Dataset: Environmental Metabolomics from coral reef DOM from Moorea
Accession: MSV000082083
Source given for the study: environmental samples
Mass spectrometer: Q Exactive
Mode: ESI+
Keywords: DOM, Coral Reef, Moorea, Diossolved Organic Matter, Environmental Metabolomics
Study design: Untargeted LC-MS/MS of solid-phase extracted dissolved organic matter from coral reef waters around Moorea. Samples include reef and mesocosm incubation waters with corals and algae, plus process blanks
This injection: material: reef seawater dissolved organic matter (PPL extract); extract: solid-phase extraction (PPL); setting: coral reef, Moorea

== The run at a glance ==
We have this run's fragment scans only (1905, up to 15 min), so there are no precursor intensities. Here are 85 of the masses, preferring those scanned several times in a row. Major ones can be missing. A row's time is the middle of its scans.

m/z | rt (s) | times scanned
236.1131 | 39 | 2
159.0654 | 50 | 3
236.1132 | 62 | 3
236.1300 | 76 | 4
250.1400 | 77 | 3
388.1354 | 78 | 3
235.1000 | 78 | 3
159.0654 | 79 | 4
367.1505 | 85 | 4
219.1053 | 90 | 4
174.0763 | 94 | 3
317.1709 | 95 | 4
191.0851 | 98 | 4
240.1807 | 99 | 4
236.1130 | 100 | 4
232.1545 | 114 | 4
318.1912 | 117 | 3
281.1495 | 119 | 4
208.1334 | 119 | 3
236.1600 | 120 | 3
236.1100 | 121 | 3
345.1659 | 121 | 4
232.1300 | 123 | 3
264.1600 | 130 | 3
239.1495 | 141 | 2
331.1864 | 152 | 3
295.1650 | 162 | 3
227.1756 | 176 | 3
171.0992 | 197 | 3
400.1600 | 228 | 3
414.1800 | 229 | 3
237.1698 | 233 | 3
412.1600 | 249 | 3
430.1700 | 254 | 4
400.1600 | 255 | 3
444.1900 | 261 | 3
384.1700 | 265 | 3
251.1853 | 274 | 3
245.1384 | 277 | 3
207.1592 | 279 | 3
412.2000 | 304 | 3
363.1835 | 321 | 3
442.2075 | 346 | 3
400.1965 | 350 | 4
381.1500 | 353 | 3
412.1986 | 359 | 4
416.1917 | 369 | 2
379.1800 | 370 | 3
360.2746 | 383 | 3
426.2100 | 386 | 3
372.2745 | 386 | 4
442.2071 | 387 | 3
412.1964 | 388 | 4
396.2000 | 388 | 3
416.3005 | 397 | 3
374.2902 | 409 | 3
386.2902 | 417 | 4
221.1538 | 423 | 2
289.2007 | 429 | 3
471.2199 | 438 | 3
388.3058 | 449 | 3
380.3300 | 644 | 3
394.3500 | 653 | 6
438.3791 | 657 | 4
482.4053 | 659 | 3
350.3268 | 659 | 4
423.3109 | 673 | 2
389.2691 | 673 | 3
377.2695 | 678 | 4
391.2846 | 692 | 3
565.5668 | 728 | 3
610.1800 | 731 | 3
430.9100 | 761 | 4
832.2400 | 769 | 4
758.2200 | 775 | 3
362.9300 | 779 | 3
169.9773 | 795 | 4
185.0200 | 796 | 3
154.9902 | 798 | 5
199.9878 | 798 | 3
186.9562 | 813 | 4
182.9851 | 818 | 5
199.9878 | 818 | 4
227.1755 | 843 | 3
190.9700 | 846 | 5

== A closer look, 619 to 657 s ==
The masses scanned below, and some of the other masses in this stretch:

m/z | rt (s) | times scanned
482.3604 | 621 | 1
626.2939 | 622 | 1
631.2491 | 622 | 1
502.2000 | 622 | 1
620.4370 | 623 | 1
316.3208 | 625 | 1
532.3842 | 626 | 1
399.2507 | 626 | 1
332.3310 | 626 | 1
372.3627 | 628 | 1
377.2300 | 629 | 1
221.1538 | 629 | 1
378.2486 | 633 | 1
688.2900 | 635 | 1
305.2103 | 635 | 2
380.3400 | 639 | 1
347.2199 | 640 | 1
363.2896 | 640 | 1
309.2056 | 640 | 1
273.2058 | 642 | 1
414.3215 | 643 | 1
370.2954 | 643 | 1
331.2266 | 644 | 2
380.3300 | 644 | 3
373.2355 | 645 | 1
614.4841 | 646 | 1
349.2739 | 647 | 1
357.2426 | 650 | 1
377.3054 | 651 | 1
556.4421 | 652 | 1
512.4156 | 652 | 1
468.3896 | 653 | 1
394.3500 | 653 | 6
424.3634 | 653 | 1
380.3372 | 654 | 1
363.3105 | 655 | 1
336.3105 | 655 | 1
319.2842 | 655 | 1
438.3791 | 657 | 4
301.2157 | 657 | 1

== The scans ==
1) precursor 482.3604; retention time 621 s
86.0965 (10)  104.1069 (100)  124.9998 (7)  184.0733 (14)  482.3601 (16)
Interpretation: Fragment formulas: 184.0733 C5H15NO4P+, 104.1069 C5H14NO+. Probably LPC O-16:0, C24H52NO6P, as [M+H]+.

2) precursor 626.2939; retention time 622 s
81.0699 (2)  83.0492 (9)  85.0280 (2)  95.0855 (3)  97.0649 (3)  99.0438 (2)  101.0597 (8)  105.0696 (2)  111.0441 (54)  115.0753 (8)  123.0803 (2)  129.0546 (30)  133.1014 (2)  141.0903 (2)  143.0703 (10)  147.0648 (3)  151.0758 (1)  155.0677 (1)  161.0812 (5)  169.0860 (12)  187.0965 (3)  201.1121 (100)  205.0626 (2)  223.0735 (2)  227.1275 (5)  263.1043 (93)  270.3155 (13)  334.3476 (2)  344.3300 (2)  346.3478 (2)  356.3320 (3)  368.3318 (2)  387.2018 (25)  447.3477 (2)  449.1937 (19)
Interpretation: Assigned ions: 263.1043 C12H20ClO4+, 201.1121 C10H17O4+, 129.0546 C6H9O3+, 111.0441 C6H7O2+. Ion formula probably C28H49ClNO12+.

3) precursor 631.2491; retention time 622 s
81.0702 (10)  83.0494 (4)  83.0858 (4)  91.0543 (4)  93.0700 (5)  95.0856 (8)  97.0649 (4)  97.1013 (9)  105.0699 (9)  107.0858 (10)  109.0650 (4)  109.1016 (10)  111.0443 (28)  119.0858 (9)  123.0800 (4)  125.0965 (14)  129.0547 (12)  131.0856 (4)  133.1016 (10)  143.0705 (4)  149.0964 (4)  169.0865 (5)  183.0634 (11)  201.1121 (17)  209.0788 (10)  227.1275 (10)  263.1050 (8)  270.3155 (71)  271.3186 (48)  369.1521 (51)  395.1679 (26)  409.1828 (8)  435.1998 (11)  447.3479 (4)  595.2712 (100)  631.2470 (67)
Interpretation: Neutral losses: HCl to 595.2712. Assigned ions: 595.2712 C28H44NaO12+, 395.1679 C18H28NaO8+, 369.1521 C16H26NaO8+, 111.0443 C6H7O2+. Ion formula probably C28H45ClNaO12+.

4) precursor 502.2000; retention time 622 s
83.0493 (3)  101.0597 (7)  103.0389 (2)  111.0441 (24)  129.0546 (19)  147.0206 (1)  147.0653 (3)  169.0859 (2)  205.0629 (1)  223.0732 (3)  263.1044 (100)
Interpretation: Fragments with one fitting formula: 129.0546 C6H9O3+, 111.0441 C6H7O2+, 101.0597 C5H9O2+. No formula scored well. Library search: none.

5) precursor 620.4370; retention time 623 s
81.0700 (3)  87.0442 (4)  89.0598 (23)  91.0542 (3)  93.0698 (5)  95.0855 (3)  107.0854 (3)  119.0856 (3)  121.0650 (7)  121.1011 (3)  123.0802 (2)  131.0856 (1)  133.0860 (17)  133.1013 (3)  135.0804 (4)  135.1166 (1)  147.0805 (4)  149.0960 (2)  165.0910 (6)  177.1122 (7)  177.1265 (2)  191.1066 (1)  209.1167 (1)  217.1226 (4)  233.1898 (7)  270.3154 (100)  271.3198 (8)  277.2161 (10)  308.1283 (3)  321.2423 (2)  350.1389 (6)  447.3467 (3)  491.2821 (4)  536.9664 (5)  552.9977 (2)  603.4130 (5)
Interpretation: Peaks explained: 277.2161 C18H29O2+, 270.3154 C18H40N+, 233.1898 C16H25O+, 133.0860 C6H13O3+, 121.0650 C8H9O+, 89.0598 C4H9O2+. The ion is C32H62NO10+.

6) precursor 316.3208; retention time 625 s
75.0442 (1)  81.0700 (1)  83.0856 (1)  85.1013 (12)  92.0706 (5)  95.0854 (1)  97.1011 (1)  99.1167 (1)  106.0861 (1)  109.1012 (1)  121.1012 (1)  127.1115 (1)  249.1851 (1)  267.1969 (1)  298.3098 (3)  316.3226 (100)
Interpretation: Fragments: 298.3098 C19H40NO+, 92.0706 C3H10NO2+, 85.1013 C6H13+. The ion is C19H42NO2+.

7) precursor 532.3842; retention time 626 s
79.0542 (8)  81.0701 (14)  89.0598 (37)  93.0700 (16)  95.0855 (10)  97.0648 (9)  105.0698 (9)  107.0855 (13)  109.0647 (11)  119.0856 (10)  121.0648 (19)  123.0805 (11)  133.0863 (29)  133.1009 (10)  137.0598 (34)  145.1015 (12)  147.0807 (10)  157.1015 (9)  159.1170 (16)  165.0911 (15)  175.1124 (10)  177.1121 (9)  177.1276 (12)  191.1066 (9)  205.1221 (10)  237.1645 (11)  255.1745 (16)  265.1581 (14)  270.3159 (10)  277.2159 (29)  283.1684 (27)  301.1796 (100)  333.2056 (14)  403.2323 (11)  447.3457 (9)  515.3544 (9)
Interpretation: Ion formula probably C28H54NO8+. A better scan would help confirm this.
Candidates for C28H50O8 [M+NH4]+, with the chance of each: 13% CC(C)(C)CC(C)(C)c1ccc(OCCOCCOCCOCCOCCOCCOCCO)cc1; 3% CCCCCCCCc1ccc(OCCOCCOCCOCCOCCOCCOCCO)cc1; 84% not listed

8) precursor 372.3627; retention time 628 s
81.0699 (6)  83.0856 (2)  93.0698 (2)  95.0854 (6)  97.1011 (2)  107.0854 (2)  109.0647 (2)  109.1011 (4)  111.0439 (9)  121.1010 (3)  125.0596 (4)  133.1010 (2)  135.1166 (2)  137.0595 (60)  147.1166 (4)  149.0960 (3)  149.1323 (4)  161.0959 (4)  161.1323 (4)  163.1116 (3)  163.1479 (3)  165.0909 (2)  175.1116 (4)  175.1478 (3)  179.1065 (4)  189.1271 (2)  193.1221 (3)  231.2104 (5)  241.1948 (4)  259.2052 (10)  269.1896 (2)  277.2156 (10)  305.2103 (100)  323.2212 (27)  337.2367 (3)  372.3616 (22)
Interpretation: Fragments with one fitting formula: 111.0439 C6H7O2+, 95.0854 C7H11+, 81.0699 C6H9+. No formula scored well. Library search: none.

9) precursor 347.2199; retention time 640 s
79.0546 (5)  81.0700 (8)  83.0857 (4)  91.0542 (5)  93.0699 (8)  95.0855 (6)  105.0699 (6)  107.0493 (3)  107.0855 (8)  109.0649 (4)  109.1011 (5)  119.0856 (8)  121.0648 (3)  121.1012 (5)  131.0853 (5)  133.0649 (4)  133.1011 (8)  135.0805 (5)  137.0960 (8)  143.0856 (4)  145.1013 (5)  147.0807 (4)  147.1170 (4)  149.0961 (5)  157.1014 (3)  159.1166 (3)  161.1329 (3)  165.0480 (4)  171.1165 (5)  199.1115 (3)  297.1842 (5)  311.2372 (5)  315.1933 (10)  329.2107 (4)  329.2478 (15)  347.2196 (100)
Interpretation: Neutral losses: CH4O to 315.1933. Ion formula probably C19H32NaO4+. This ion alone may not settle the call.

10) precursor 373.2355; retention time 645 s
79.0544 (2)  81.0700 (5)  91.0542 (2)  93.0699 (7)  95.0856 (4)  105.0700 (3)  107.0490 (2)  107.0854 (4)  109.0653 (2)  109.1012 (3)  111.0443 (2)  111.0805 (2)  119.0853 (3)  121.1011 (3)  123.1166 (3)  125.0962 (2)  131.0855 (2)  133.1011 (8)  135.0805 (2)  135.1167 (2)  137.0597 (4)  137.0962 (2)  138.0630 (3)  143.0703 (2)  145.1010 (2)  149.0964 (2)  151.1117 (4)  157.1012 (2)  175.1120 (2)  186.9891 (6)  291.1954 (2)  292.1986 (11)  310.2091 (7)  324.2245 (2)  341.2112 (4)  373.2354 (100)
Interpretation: The ion is C21H34NaO4+. This ion alone may not settle the call.

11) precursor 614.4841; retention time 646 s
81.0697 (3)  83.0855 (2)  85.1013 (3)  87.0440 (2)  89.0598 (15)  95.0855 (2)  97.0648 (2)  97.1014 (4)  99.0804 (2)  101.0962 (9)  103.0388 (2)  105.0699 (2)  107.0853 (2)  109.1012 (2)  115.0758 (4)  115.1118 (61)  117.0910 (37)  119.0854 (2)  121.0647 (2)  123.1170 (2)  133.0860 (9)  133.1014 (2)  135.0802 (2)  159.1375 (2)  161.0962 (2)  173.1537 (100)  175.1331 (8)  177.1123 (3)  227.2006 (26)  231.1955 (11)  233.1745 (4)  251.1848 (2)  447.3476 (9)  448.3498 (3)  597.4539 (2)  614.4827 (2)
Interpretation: Assigned ions: 173.1537 C10H21O2+, 115.1118 C7H15O+. Ion C31H68NO10+, likely [M+NH4]+ of C31H64O10; structure open.
Candidates for C31H64O10 [M+NH4]+, with the chance of each: 43% CCCCOCC(C)OCC(C)OCC(C)OCC(C)OCC(C)OCC(C)OCC(C)OCC(C)OCC(C)O; 14% CCCCOC(C)COC(C)COC(C)COC(C)COC(C)COC(C)COC(C)COC(C)COC(C)CO; 43% not listed

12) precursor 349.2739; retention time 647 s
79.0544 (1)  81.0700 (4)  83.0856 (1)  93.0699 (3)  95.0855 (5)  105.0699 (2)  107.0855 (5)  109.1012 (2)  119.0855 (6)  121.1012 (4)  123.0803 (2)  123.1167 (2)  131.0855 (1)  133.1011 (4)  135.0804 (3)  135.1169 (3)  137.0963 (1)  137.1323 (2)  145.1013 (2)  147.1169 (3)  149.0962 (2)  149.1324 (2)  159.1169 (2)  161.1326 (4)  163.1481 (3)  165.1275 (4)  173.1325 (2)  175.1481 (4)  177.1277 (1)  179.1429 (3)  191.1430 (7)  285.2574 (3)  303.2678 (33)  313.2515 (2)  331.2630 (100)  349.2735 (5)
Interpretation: Fragments: 331.2630 C22H35O2+, 303.2678 C21H35O+. The ion is C22H37O3+.
Candidates for C22H36O3 [M+H]+, with the chance of each: 6% CC=Cc1oc(CCCCCCCCCCCCC(=O)O)c(C)c1C (in silico); 6% CCCC=Cc1oc(CCCCCCCCCCC(=O)O)c(C)c1C; 88% not listed

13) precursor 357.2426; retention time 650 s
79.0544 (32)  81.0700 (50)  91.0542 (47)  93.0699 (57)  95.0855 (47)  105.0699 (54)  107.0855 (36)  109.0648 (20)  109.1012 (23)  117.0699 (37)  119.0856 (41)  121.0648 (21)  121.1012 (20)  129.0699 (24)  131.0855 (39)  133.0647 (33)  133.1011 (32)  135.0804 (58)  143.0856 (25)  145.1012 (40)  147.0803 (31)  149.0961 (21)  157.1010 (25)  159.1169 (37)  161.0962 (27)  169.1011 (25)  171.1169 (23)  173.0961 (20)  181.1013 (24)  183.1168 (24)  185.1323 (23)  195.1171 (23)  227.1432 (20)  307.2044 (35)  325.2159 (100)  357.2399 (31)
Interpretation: Fragment formulas: 325.2159 C22H29O2+, 135.0804 C9H11O+. The ion is C23H33O3+.

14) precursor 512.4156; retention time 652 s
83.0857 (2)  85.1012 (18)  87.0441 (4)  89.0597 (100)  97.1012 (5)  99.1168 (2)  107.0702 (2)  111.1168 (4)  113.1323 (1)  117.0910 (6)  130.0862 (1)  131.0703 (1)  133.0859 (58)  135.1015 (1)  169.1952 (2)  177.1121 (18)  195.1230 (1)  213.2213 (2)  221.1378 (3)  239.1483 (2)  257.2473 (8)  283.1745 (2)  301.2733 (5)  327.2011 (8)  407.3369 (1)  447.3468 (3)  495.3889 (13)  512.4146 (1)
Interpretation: Neutral losses: NH3 to 495.3889. Fragment formulas: 177.1121 C8H17O4+, 133.0859 C6H13O3+, 89.0597 C4H9O2+, 85.1012 C6H13+. Likely Dodecylheptaglycol, CCCCCCCCCCCCOCCOCCOCCOCCOCCOCCOCCO or a close isomer (C26H54O8, [M+NH4]+).

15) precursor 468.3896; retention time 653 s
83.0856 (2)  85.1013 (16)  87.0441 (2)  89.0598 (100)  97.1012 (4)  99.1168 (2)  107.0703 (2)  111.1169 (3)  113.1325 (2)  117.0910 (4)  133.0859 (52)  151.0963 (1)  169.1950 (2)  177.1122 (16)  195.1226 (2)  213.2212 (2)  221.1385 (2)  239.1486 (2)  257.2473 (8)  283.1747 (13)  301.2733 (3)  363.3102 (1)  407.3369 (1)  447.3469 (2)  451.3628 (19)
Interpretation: Neutral losses: NH3 to 451.3628. Fragments: 451.3628 C24H51O7+, 283.1747 C12H27O7+, 257.2473 C16H33O2+, 85.1013 C6H13+. Ion C24H54NO7+, likely [M+NH4]+ of C24H50O7; structure open.
Candidates for C24H50O7 [M+NH4]+, with the chance of each: 38% Hexaethylene glycol monododecyl ether, CCCCCCCCCCCCOCCOCCOCCOCCOCCOCCO; 5% CCCCCCCCCCC(C)OCCOCCOCCOCCOCCOCCO (in silico); 57% not listed

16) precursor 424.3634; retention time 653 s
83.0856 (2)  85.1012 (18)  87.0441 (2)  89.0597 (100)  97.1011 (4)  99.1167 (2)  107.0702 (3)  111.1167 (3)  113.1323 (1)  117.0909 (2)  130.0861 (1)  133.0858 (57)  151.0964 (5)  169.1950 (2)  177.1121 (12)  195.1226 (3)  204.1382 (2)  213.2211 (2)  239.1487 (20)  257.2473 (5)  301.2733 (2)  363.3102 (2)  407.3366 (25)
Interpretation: Neutral losses: NH3 to 407.3366. Likely Laureth-5, CCCCCCCCCCCCOCCOCCOCCOCCOCCO or a close isomer (C22H46O6, [M+NH4]+).

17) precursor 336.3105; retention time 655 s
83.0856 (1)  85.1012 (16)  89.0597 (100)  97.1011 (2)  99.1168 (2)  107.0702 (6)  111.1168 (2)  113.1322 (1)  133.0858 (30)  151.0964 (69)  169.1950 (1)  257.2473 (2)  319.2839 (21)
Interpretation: Neutral losses: NH3 to 319.2839. Fragment formulas: 319.2839 C18H39O4+, 151.0964 C6H15O4+, 85.1012 C6H13+. Likely Triethylene Glycol Monododecyl Ether, CCCCCCCCCCCCOCCOCCOCCO or a close isomer (C18H38O4, [M+NH4]+). Likely class: Organooxygen compounds.

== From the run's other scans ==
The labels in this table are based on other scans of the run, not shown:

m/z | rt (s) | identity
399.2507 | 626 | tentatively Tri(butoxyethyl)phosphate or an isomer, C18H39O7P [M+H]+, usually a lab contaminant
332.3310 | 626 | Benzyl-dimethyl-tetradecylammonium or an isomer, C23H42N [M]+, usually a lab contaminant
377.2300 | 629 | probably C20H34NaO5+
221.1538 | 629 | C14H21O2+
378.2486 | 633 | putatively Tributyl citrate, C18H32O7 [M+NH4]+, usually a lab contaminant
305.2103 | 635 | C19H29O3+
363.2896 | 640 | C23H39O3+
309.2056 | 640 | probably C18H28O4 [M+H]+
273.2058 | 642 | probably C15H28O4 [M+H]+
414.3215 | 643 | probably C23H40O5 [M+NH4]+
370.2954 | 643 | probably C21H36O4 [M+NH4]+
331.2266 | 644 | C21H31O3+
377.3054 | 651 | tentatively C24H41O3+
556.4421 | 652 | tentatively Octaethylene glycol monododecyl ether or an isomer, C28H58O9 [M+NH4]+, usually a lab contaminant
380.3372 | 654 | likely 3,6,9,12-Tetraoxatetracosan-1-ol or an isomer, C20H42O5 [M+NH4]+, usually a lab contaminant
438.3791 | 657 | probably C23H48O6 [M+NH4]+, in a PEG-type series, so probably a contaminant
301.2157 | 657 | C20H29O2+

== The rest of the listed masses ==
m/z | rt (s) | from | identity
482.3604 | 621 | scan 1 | likely LPC O-16:0, C24H52NO6P [M+H]+
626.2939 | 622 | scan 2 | tentatively C28H49ClNO12+
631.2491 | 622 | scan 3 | tentatively C28H45ClNaO12+
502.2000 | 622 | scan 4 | not assigned
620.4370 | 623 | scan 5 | C32H62NO10+
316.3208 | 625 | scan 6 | C19H42NO2+
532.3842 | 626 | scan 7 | tentatively C28H54NO8+
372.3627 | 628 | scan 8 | not assigned
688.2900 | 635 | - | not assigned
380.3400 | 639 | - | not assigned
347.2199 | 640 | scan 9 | tentatively C19H32NaO4+
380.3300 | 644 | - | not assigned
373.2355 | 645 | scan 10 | probably C21H34NaO4+
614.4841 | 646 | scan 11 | probably C31H64O10 [M+NH4]+, in a PEG-type series, so probably a contaminant
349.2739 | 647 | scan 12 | C22H37O3+
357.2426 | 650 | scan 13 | C23H33O3+
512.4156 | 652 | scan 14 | likely Dodecylheptaglycol or an isomer, C26H54O8 [M+NH4]+, usually a lab contaminant
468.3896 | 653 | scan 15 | probably C24H50O7 [M+NH4]+, in a PEG-type series, so probably a contaminant
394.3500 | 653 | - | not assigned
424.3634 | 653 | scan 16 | likely Laureth-5 or an isomer, C22H46O6 [M+NH4]+, usually a lab contaminant
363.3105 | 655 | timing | probably [M+H]+ of the molecule that gives 380.3372 (likely 3,6,9,12-Tetraoxatetracosan-1-ol or an isomer), usually a lab contaminant
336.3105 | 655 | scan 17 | likely Triethylene Glycol Monododecyl Ether or an isomer, C18H38O4 [M+NH4]+, usually a lab contaminant
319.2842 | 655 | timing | probably [M+H]+ of the molecule that gives 336.3105 (likely Triethylene Glycol Monododecyl Ether or an isomer), usually a lab contaminant

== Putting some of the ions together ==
- At 654 s, 2 masses probably come from one molecule, likely 3,6,9,12-Tetraoxatetracosan-1-ol or an isomer (C20H42O5), usually a lab contaminant: 380.3372 [M+NH4]+ and 363.3105 [M+H]+.
- At 655 s, 2 masses probably come from one molecule, likely Triethylene Glycol Monododecyl Ether or an isomer (C18H38O4), usually a lab contaminant: 336.3105 [M+NH4]+ and 319.2842 [M+H]+.